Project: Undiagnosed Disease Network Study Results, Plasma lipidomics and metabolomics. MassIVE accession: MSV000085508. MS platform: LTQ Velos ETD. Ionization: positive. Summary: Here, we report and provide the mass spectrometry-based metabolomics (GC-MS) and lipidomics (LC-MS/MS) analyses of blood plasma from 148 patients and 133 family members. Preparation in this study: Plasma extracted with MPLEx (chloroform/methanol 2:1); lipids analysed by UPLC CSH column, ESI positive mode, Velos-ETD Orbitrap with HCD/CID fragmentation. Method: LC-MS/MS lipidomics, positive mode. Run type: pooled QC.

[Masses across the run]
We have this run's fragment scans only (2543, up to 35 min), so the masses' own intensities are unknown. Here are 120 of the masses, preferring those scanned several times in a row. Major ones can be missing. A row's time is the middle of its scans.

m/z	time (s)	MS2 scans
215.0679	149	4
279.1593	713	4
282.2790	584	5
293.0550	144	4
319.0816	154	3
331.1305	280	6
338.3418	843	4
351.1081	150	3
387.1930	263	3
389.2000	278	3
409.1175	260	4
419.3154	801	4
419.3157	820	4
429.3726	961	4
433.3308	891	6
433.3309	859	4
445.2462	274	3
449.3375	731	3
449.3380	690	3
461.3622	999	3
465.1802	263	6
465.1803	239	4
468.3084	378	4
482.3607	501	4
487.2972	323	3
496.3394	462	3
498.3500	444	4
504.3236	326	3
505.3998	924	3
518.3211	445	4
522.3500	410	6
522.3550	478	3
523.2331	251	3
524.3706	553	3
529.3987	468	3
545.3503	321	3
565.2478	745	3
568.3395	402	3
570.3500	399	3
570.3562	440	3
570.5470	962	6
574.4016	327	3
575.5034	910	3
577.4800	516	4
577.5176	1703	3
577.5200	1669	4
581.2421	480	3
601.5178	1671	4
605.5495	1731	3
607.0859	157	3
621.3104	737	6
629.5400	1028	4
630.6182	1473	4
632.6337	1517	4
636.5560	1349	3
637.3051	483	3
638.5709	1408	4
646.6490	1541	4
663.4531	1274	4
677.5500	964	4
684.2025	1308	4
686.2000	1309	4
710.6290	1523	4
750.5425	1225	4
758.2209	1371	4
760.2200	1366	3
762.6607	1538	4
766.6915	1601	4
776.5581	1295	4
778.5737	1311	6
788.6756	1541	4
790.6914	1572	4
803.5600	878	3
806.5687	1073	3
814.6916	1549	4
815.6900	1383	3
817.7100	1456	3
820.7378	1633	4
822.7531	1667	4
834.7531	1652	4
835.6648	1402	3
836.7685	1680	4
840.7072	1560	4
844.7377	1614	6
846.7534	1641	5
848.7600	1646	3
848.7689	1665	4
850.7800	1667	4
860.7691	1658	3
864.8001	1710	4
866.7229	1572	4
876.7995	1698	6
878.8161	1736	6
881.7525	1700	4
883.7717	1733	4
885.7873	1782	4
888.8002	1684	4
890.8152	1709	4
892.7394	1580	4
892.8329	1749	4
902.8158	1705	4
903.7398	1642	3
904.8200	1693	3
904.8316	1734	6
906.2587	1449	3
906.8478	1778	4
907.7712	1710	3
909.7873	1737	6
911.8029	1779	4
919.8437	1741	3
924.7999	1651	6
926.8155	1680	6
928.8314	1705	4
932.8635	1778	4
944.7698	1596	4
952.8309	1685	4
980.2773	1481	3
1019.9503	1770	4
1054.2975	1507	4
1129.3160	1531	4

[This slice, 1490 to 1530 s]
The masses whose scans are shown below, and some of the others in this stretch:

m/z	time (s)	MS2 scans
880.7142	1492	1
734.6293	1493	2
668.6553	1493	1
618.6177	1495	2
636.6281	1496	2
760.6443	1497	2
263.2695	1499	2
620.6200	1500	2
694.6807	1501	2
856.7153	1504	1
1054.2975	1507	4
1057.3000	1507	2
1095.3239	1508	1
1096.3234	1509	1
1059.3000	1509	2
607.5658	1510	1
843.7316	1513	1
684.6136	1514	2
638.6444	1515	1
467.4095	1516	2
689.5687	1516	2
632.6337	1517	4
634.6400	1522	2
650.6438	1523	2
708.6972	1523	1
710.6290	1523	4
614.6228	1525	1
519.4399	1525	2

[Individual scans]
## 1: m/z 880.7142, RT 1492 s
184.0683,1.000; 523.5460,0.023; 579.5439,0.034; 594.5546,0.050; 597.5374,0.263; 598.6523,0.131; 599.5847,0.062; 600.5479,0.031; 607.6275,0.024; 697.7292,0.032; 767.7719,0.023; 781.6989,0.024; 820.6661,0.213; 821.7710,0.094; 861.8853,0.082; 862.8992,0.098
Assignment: Tentative composition C52H99NO7P+.

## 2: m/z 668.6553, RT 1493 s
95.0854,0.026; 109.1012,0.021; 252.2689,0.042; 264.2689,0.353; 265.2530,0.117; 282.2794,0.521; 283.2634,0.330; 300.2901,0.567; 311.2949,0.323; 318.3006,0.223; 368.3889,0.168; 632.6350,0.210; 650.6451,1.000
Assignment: Peaks explained: 650.6451 C42H84NO3+, 300.2901 C18H38NO2+, 282.2794 C18H36NO+, 264.2689 C18H34N+. Probably Cer 42:0;O3, C42H85NO4, as [M+H]+. (p = 0.75)

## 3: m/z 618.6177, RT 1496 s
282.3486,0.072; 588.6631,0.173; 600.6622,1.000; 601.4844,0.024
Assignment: Reads as inorganic or metal-containing ion. (p = 0.80)

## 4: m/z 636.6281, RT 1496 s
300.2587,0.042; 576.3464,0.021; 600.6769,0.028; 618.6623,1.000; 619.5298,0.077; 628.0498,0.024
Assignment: Tentative composition C41H82NO3+. Much of the strong signal is not assigned to this ion.

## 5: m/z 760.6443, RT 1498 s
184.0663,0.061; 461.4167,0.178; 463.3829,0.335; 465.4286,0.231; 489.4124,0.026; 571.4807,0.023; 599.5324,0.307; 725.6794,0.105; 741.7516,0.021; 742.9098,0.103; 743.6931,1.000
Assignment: The ion is C47H86NO6+. This scan alone may not settle the call. Much of the strong signal is not assigned to this ion.

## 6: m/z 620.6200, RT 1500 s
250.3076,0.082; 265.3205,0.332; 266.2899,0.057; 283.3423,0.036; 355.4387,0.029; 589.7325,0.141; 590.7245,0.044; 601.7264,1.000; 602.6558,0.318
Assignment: Reads as inorganic or metal-containing ion. (p = 0.80)

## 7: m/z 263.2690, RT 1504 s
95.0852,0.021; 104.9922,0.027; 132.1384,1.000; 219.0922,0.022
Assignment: Tentative composition C14H35N2O2+. (p = 0.74)

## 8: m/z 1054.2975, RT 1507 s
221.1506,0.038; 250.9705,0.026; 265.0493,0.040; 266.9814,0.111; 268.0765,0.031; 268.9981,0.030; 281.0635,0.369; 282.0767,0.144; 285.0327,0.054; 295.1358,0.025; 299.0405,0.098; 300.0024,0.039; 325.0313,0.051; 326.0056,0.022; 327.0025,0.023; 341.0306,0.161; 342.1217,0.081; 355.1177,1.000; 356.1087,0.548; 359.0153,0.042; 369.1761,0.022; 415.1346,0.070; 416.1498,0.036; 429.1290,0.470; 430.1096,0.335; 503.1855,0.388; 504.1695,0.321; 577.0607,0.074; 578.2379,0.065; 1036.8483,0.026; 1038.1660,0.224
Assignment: Reads as siloxane background ion. This scan alone may not settle the call. (p = 0.93)

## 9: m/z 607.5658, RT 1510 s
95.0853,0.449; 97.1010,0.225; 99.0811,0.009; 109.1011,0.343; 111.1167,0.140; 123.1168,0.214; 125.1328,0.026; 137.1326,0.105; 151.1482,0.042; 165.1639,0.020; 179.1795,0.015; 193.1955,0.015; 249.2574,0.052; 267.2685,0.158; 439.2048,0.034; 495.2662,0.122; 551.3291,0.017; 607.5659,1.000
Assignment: The ion is C39H75O4+. (p = 1.00)

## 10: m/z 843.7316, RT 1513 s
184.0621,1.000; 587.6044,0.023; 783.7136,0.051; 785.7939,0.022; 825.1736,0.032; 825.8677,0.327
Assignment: Tentative composition C49H100N2O6P+. This scan alone may not settle the call.

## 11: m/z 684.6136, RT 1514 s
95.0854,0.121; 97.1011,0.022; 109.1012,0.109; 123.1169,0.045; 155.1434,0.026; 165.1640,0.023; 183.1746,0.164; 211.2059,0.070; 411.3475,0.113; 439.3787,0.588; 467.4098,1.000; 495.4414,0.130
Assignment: Fragment formulas: 495.4414 C31H59O4+, 467.4098 C29H55O4+, 439.3787 C27H51O4+, 183.1746 C12H23O+. [M+NH4]+ of TG 38:0, C41H78O6 (rule-based lipid annotation). Sum composition; the individual chains are not resolved.

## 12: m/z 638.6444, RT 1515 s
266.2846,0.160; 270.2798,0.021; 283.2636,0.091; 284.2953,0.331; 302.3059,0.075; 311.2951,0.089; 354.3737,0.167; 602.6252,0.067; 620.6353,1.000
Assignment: Fragment formulas: 620.6353 C41H82NO2+, 354.3737 C23H48NO+, 284.2953 C18H38NO+. Probably Cer 41:0;O2, C41H83NO3, as [M+H]+. (p = 0.82)

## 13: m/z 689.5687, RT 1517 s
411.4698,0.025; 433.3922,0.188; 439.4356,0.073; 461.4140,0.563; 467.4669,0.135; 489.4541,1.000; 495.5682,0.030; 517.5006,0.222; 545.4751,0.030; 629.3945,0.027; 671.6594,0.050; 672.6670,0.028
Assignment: Comes out with scan 11, and together they fit one molecule, C41H78O6, as [M+NH4]+ there and [M+Na]+ here. So this ion is probably C41H78NaO6+.

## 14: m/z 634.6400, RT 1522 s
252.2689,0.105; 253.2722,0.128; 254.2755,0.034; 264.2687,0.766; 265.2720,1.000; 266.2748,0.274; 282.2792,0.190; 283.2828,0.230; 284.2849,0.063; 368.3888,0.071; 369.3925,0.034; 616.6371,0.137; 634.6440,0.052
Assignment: The ion is C42H82NO2+. The selected precursor is its M+2 isotope peak.

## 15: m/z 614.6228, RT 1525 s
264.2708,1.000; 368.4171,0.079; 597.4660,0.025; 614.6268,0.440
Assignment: Tentative composition C42H80NO+. Another ion of the same compound would help confirm this.

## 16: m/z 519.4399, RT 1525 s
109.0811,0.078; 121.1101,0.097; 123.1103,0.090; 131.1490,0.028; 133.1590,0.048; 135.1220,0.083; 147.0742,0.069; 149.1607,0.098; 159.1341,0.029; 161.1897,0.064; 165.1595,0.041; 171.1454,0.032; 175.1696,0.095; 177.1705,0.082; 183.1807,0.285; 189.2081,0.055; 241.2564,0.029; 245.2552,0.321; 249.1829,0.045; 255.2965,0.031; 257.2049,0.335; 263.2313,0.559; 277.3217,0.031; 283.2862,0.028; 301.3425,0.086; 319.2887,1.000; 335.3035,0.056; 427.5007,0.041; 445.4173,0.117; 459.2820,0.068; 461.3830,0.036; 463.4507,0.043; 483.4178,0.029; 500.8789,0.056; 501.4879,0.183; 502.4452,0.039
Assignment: Tentative composition C33H59O4+. This scan alone may not settle the call.

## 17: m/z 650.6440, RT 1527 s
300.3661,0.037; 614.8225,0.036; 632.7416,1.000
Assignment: Tentative composition C42H84NO3+. Much of the strong signal is not assigned to this ion.

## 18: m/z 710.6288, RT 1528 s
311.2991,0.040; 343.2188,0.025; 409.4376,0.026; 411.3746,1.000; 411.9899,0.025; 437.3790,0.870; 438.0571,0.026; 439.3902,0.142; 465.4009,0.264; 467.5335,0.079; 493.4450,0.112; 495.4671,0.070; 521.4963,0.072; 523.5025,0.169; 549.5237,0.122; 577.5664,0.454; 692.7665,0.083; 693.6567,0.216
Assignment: The ion is C43H84NO6+. This scan alone may not settle the call.

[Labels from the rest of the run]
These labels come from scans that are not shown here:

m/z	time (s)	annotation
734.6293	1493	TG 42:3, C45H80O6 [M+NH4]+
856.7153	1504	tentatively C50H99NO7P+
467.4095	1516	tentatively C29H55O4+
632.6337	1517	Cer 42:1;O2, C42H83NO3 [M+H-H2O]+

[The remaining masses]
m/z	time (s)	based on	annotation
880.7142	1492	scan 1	tentatively C52H99NO7P+
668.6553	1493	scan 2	likely Cer 42:0;O3, C42H85NO4 [M+H]+
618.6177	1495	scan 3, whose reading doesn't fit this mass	not assigned
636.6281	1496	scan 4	tentatively C41H82NO3+ (the spectrum may be mixed)
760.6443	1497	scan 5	probably C47H86NO6+ (the spectrum may be mixed)
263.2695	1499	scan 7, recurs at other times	tentatively C14H35N2O2+ (perhaps background, or a peak's tail)
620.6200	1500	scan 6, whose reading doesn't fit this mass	not assigned
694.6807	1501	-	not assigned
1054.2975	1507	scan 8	probably a siloxane background ion
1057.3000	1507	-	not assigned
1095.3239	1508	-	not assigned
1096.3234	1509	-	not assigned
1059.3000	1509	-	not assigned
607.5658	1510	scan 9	C39H75O4+
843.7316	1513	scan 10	tentatively C49H100N2O6P+
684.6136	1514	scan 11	TG 38:0, C41H78O6 [M+NH4]+
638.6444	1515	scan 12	likely Cer 41:0;O2, C41H83NO3 [M+H]+
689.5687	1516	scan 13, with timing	probably [M+Na]+ of the molecule that gives 684.6136 (TG 38:0)
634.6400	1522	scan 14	perhaps an isotope peak of C42H82NO2+
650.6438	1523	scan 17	tentatively C42H84NO3+ (the spectrum may be mixed)
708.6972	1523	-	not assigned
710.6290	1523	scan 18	probably C43H84NO6+
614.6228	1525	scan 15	tentatively C42H80NO+
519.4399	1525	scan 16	tentatively C33H59O4+

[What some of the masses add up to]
- At 1514 s, 2 masses probably come from one molecule, TG 38:0 (C41H78O6): 684.6136 [M+NH4]+ and 689.5687 [M+Na]+.